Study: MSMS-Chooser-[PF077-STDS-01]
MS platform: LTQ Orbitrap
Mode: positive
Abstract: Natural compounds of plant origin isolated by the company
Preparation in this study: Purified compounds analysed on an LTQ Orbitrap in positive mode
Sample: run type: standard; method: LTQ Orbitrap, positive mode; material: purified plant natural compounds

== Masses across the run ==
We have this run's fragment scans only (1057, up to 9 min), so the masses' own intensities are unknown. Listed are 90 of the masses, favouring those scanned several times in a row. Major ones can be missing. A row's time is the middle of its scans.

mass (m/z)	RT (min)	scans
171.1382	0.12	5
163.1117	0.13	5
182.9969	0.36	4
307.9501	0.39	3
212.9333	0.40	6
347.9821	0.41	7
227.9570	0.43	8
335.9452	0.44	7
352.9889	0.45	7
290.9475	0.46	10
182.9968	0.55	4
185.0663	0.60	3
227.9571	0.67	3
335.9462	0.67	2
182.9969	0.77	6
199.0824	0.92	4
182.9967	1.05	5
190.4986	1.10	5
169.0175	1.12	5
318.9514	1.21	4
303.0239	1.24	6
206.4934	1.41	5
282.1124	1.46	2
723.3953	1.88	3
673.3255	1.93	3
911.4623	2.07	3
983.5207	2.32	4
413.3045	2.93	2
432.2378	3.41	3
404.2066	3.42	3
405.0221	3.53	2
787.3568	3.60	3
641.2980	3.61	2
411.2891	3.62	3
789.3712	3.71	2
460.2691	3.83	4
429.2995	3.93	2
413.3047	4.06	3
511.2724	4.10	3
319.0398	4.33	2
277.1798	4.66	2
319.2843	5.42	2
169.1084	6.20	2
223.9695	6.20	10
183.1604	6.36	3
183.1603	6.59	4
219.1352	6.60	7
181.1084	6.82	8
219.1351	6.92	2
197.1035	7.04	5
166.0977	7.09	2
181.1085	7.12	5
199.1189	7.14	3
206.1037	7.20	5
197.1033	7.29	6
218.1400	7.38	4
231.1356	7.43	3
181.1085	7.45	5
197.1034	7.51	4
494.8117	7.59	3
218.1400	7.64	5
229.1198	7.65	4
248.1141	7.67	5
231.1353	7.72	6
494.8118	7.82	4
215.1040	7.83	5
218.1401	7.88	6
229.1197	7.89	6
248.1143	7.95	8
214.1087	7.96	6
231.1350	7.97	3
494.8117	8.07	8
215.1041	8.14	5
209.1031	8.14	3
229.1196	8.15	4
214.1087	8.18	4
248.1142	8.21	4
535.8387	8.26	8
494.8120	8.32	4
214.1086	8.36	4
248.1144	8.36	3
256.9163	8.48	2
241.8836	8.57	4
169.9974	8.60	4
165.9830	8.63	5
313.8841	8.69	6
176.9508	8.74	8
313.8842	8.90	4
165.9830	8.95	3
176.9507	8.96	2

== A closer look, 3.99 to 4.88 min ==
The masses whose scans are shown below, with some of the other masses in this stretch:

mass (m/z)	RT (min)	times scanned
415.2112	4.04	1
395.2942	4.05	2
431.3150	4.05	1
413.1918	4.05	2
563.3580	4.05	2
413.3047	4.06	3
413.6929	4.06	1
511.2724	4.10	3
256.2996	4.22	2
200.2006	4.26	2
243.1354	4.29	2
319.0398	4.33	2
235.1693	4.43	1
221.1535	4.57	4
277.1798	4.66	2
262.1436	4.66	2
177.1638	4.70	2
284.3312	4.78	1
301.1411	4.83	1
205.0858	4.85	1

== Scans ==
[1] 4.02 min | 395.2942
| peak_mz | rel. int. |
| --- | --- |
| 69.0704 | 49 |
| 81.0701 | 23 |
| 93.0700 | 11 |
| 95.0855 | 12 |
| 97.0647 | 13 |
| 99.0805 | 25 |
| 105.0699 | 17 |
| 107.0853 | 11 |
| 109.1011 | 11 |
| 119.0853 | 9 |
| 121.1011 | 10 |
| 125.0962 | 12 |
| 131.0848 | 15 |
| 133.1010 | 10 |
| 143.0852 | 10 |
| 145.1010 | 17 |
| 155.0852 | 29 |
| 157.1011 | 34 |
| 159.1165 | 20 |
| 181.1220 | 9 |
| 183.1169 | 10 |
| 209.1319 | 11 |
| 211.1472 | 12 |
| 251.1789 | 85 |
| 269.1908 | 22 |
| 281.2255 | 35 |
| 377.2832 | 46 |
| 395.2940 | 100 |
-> Ion formula C27H39O2+; adduct and structure open. (p = 1.00).
Peak formulas, by exact mass: 69.0704 = C5H9+ | 81.0701 = C6H9+ | 93.0700 = C7H9+ | 95.0855 = C7H11+ | 97.0647 = C6H9O+ | 99.0805 = C6H11O+ | 105.0699 = C8H9+ | 107.0853 = C8H11+ | 109.1011 = C8H13+ | 119.0853 = C9H11+ | 121.1011 = C9H13+ | 125.0962 = C8H13O+ | 131.0848 = C10H11+ | 133.1010 = C10H13+ | 143.0852 = C11H11+ | 145.1010 = C11H13+ | 155.0852 = C12H11+ | 157.1011 = C12H13+ | 159.1165 = C12H15+ | 181.1220 = C11H17O2+ | 183.1169 = C14H15+ | 209.1319 = C16H17+ | 211.1472 = C16H19+ | 251.1789 = C19H23+ | 269.1908 = C19H25O+ | 281.2255 = C21H29+ | 377.2832 = C27H37O+ (H2O lost) | 395.2940 = precursor

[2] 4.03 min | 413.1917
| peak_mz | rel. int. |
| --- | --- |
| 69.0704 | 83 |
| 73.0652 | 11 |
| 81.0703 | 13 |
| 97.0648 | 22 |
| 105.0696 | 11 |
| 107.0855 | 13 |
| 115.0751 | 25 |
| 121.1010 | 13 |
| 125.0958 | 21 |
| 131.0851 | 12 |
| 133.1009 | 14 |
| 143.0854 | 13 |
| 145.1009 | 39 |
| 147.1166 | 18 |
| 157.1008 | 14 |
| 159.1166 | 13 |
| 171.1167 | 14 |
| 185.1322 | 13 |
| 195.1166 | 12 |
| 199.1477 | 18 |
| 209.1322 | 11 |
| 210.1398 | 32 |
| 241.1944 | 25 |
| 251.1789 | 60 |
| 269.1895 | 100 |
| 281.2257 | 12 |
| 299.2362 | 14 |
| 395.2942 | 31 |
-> Low-mass fragments fit 171.1167 C13H15+, 159.1166 C12H15+, 147.1166 C11H15+, 145.1009 C11H13+, 143.0854 C11H11+, 121.1010 C9H13+, 107.0855 C8H11+, 105.0696 C8H9+, 81.0703 C6H9+, 69.0704 C5H9+. No confident formula. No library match.

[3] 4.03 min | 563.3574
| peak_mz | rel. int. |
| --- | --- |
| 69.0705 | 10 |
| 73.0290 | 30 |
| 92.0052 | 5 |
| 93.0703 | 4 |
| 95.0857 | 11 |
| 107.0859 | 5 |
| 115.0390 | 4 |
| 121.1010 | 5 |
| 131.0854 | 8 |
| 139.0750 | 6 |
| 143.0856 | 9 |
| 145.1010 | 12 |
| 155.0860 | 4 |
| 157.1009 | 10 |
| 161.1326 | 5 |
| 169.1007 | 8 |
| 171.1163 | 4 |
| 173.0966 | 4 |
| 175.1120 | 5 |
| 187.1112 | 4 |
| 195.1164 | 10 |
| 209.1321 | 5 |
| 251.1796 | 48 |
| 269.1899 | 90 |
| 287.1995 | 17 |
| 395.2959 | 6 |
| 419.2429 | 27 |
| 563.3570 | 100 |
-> Likely formula C32H50O8 ([M+H]+, ion C32H51O8+). (p = 0.98).
Peak formulas, by exact mass: 69.0705 = C5H9+ | 73.0290 = C3H5O2+ | 93.0703 = C7H9+ | 95.0857 = C7H11+ | 107.0859 = C8H11+ | 115.0390 = C5H7O3+ | 121.1010 = C9H13+ | 131.0854 = C10H11+ | 139.0750 = C8H11O2+ | 143.0856 = C11H11+ | 145.1010 = C11H13+ | 155.0860 = C12H11+ | 157.1009 = C12H13+ | 161.1326 = C12H17+ | 169.1007 = C13H13+ | 171.1163 = C13H15+ | 173.0966 = C12H13O+ | 175.1120 = C12H15O+ | 187.1112 = C13H15O+ | 195.1164 = C15H15+ | 209.1321 = C16H17+ | 251.1796 = C19H23+ | 269.1899 = C19H25O+ | 287.1995 = C19H27O2+ | 395.2959 = C27H39O2+ | 419.2429 = C24H35O6+ | 563.3570 = precursor
Possible structures for C32H50O8 [M+H]+ (probability): CC1CCC2(OC1)OC1CC3C4CC=C5CC(O)CC(OC6OCC(O)C(O)C6O)C5(C)C4CCC3(C)C1C2C (in silico) (0.07) | CC1CCC2(OC1)OC1CC3C4CC=C5CC(OC6OCC(O)C(O)C6O)CC(O)C5(C)C4CCC3(C)C1C2C (in silico) (0.03) | not listed (0.90)

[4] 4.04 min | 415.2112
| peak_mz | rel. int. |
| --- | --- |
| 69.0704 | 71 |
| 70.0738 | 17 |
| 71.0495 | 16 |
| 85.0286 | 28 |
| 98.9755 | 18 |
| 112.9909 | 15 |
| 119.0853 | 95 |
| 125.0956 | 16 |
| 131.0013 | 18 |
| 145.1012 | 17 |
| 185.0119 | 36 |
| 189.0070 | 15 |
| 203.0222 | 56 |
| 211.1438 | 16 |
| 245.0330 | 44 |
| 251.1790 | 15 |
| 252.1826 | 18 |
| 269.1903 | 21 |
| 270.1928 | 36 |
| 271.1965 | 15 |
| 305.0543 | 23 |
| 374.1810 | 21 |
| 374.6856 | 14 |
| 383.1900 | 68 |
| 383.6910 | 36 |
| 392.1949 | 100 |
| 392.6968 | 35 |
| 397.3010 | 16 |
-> Low-mass fragments fit 145.1012 C11H13+, 119.0853 C9H11+, 85.0286 C4H5O2+, 69.0704 C5H9+. No confident formula. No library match.

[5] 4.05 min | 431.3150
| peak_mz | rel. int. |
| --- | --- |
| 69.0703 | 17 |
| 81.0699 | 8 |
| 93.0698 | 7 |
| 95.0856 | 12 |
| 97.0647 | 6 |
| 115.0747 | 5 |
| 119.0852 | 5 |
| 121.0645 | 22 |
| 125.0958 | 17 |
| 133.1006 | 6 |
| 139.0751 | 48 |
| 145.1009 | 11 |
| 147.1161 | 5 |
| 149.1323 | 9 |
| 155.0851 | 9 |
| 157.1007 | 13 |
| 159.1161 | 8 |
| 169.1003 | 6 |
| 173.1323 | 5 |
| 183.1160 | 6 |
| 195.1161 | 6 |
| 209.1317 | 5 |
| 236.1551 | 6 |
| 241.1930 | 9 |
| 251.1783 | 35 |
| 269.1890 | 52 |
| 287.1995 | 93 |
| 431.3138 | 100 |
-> [M+H]+ of C27H42O4. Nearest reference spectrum Ruscogenin, CC1CCC2(OC1)OC1CC3C4CC=C5CC(O)CC(O)C5(C)C4CCC3(C)C1C2C; the fit is partial, so an isomer is as likely.
Peak formulas, by exact mass: 69.0703 = C5H9+ | 93.0698 = C7H9+ | 95.0856 = C7H11+ | 121.0645 = C8H9O+ | 139.0751 = C8H11O2+ | 145.1009 = C11H13+ | 149.1323 = C11H17+ | 157.1007 = C12H13+ | 195.1161 = C15H15+ | 241.1930 = C18H25+ | 269.1890 = C19H25O+ | 287.1995 = C19H27O2+ | 431.3138 = precursor

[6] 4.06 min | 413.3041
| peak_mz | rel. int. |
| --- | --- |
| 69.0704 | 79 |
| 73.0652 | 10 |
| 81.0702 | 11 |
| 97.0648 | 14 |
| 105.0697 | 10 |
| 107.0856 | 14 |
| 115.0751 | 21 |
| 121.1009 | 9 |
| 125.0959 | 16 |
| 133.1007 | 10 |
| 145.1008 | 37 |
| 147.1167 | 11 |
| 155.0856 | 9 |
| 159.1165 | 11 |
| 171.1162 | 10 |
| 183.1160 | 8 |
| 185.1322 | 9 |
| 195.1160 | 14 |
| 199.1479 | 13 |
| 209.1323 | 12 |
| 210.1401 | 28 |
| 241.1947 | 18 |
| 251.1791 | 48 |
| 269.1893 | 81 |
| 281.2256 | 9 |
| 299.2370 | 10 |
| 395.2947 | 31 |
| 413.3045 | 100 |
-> Appears at about the same time as scan 5, and together they fit one molecule, C27H42O4, as [M+H]+ there and [M+H-H2O]+ here. So this ion is probably C27H41O3+.
Peak formulas, by exact mass: 69.0704 = C5H9+ | 73.0652 = C4H9O+ | 81.0702 = C6H9+ | 97.0648 = C6H9O+ | 105.0697 = C8H9+ | 107.0856 = C8H11+ | 115.0751 = C6H11O2+ | 121.1009 = C9H13+ | 125.0959 = C8H13O+ | 133.1007 = C10H13+ | 145.1008 = C11H13+ | 147.1167 = C11H15+ | 155.0856 = C12H11+ | 159.1165 = C12H15+ | 171.1162 = C13H15+ | 183.1160 = C14H15+ | 185.1322 = C14H17+ | 195.1160 = C15H15+ | 199.1479 = C15H19+ | 209.1323 = C16H17+ | 241.1947 = C18H25+ | 251.1791 = C19H23+ | 269.1893 = C19H25O+ | 281.2256 = C21H29+ | 299.2370 = C21H31O+ | 395.2947 = C27H39O2+ (H2O lost) | 413.3045 = precursor

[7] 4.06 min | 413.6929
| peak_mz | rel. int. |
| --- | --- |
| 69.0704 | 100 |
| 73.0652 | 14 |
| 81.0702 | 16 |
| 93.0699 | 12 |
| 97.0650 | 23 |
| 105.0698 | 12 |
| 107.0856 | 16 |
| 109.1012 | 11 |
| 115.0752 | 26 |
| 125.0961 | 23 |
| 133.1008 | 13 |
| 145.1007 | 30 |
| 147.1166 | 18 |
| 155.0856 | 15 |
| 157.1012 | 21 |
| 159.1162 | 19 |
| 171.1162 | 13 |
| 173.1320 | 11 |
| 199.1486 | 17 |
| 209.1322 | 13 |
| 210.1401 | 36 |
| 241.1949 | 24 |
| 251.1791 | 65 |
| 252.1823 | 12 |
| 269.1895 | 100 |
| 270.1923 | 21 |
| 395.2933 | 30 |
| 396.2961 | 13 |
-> Low-mass fragments fit 157.1012 C12H13+, 155.0856 C12H11+, 147.1166 C11H15+, 109.1012 C8H13+, 107.0856 C8H11+, 105.0698 C8H9+, 93.0699 C7H9+, 81.0702 C6H9+, 69.0704 C5H9+. No confident formula. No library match.

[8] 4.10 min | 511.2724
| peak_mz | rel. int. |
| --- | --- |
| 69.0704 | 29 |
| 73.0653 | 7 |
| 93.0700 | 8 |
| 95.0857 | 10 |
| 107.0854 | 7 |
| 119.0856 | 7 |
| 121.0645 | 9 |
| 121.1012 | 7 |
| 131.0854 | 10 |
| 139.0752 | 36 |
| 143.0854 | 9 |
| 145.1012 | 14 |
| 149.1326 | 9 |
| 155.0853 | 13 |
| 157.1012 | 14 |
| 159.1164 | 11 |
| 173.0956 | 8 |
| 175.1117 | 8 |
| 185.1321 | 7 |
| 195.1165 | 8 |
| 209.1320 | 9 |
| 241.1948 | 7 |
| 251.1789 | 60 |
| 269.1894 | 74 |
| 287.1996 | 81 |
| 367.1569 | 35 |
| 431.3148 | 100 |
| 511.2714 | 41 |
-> Tentatively CC1CCC2(OC1)OC1CC3C4CC=C5CC(O)CC(OS(=O)(=O)O)C5(C)C4CCC3(C)C1C2C or a related isomer (C27H42O7S, [M+H]+). (p = 0.50). Likely class: Steroids and steroid derivatives.
Peak formulas, by exact mass: 69.0704 = C5H9+ | 73.0653 = C4H9O+ | 93.0700 = C7H9+ | 95.0857 = C7H11+ | 107.0854 = C8H11+ | 119.0856 = C9H11+ | 121.0645 = C8H9O+ | 121.1012 = C9H13+ | 131.0854 = C10H11+ | 139.0752 = C8H11O2+ | 143.0854 = C11H11+ | 145.1012 = C11H13+ | 149.1326 = C11H17+ | 155.0853 = C12H11+ | 157.1012 = C12H13+ | 159.1164 = C12H15+ | 173.0956 = C12H13O+ | 175.1117 = C12H15O+ | 185.1321 = C14H17+ | 195.1165 = C15H15+ | 209.1320 = C16H17+ | 241.1948 = C18H25+ | 251.1789 = C19H23+ | 269.1894 = C19H25O+ | 287.1996 = C19H27O2+ | 367.1569 = C19H27O5S+ | 431.3148 = C27H43O4+ (SO3 lost) | 511.2714 = precursor

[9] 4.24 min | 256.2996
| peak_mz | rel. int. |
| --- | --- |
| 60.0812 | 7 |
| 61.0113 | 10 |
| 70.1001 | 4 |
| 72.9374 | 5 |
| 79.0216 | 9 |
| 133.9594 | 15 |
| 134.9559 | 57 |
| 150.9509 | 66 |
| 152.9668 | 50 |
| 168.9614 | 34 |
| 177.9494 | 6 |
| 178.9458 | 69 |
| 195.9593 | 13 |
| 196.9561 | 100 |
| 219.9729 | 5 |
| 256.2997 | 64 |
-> Best ion formula, uncertain: C17H38N+. The call may need more than this one scan. Much of the strong signal is not assigned to this ion.

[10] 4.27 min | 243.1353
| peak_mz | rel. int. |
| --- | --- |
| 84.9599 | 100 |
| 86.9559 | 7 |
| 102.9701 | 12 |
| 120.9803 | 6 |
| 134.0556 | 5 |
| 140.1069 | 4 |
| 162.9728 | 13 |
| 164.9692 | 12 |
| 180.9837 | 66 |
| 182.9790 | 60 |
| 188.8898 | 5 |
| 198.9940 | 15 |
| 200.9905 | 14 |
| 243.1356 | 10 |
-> Reads as inorganic or metal-containing ion. (p = 0.80)

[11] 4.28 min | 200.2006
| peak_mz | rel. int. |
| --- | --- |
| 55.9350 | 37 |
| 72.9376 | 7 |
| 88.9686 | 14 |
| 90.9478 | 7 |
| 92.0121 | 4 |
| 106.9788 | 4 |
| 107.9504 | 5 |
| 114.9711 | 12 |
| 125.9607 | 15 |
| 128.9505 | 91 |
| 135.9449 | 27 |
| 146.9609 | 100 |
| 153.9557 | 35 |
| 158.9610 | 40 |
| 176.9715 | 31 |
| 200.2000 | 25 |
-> Best ion formula, uncertain: C12H26NO+. Much of the strong signal is not assigned to this ion.

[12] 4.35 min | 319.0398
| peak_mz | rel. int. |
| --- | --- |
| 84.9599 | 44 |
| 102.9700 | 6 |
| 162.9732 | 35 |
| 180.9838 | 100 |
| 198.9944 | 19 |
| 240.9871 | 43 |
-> Reads as inorganic or metal-containing ion. (p = 0.80)

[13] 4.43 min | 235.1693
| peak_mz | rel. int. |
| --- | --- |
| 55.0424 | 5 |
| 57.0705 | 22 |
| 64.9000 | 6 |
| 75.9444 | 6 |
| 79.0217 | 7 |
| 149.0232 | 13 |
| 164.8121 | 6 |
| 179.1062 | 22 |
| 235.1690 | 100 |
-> Likely formula C15H22O2 ([M+H]+, ion C15H23O2+). (p = 0.95).
Peak formulas, by exact mass: 57.0705 = C4H9+ | 179.1062 = C11H15O2+ (C4H8 lost) | 235.1690 = precursor
Possible structures for C15H22O2 [M+H]+ (probability): 3,5-Ditert-butyl-4-hydroxybenzaldehyde, CC(C)(C)c1cc(C=O)cc(C(C)(C)C)c1O (0.45) | 3,5-Di-tert-butylsalicylaldehyde, CC(C)(C)c1cc(C=O)c(O)c(C(C)(C)C)c1 (0.06) | not listed (0.49)

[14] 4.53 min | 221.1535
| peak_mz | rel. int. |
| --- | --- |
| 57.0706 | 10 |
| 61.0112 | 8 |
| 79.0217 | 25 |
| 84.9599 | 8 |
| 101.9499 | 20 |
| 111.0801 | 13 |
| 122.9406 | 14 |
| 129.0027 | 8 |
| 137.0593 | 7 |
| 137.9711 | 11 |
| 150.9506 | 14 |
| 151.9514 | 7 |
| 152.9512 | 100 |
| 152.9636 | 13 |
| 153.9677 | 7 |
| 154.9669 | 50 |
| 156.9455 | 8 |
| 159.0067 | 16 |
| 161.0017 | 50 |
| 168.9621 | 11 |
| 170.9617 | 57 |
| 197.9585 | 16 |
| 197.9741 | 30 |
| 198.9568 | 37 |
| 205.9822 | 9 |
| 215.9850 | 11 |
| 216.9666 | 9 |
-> Best ion formula, uncertain: C14H21O2+. The call may need more than this one scan. Much of the strong signal is not assigned to this ion.

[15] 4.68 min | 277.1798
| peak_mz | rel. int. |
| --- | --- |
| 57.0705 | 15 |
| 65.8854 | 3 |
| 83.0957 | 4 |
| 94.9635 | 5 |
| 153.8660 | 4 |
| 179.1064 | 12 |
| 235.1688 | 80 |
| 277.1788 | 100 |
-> Tentatively (2,6-ditert-butyl-4-formylphenyl) acetate, CC(=O)Oc1c(C(C)(C)C)cc(C=O)cc1C(C)(C)C or a related isomer (C17H24O3, [M+H]+). (p = 0.50).
Peak formulas, by exact mass: 57.0705 = C4H9+ | 179.1064 = C11H15O2+ (C6H10O lost) | 235.1688 = C15H23O2+ (C2H2O lost) | 277.1788 = precursor
Possible structures for C17H24O3 [M+H]+ (probability): (2,6-ditert-butyl-4-formylphenyl) acetate, CC(=O)Oc1c(C(C)(C)C)cc(C=O)cc1C(C)(C)C (0.38) | (2,4-ditert-butyl-6-formylphenyl) acetate, CC(=O)Oc1c(C=O)cc(C(C)(C)C)cc1C(C)(C)C (0.05) | (3,6-ditert-butyl-2-formylphenyl) acetate, CC(=O)Oc1c(C(C)(C)C)ccc(C(C)(C)C)c1C=O (0.03) | CC(=O)OC=C1C=C(C(C)(C)C)C(=O)C(C(C)(C)C)=C1 (0.03) | not listed (0.51)

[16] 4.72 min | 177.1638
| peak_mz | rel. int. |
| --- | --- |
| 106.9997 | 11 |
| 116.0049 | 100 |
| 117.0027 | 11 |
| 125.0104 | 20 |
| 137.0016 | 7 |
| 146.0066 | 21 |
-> Best ion formula, uncertain: C13H21+. The call may need more than this one scan. Much of the strong signal is not assigned to this ion.

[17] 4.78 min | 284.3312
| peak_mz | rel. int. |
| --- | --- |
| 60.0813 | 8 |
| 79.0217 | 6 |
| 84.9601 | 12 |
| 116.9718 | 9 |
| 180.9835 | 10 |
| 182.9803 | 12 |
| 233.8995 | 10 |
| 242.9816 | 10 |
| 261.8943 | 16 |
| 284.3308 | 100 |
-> Best ion formula, uncertain: C19H42N+.

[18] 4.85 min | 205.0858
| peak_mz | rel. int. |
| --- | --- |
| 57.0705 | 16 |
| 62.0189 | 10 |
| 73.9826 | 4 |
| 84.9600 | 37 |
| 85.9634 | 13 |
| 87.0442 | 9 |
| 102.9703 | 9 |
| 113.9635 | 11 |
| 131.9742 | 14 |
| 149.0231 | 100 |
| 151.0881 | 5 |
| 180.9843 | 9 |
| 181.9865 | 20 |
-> Best ion formula, uncertain: C12H13O3+. (p = 0.71).
Peak formulas, by exact mass: 57.0705 = C4H9+ | 87.0442 = C4H7O2+ | 149.0231 = C8H5O3+ (C4H8 lost)

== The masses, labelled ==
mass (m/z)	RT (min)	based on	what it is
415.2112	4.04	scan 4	no label
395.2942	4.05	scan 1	C27H39O2+
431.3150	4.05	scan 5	tentatively Ruscogenin or an isomer, C27H42O4 [M+H]+
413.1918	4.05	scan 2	no label
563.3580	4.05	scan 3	probably C32H50O8 [M+H]+
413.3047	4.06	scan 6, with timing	probably [M+H-H2O]+ of the molecule that gives 431.3150 (tentatively Ruscogenin or an isomer)
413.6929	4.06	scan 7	no label
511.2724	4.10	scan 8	tentatively CC1CCC2(OC1)OC1CC3C4CC=C5CC(O)CC(OS(=O)(=O)O)C5(C)C4CCC3(C)C1C2C or an isomer, C27H42O7S [M+H]+
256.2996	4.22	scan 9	tentatively C17H38N+ (the spectrum may be mixed)
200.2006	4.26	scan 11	tentatively C12H26NO+ (the spectrum may be mixed)
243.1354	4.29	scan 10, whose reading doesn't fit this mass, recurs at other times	no label (perhaps background, or a peak's tail)
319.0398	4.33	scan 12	probably an inorganic or metal-containing ion
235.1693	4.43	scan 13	probably C15H22O2 [M+H]+
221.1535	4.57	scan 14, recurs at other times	tentatively C14H21O2+ (the spectrum may be mixed) (perhaps background, or a peak's tail)
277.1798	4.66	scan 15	tentatively (2,6-ditert-butyl-4-formylphenyl) acetate or an isomer, C17H24O3 [M+H]+, usually a lab contaminant
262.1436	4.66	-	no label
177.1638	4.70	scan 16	tentatively C13H21+ (the spectrum may be mixed)
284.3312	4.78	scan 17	tentatively C19H42N+
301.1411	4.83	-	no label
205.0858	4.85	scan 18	tentatively C12H13O3+

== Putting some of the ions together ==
- At 4.05 min, 2 masses probably come from one molecule, tentatively Ruscogenin or an isomer (C27H42O4): 431.3150 [M+H]+ and 413.3047 [M+H-H2O]+.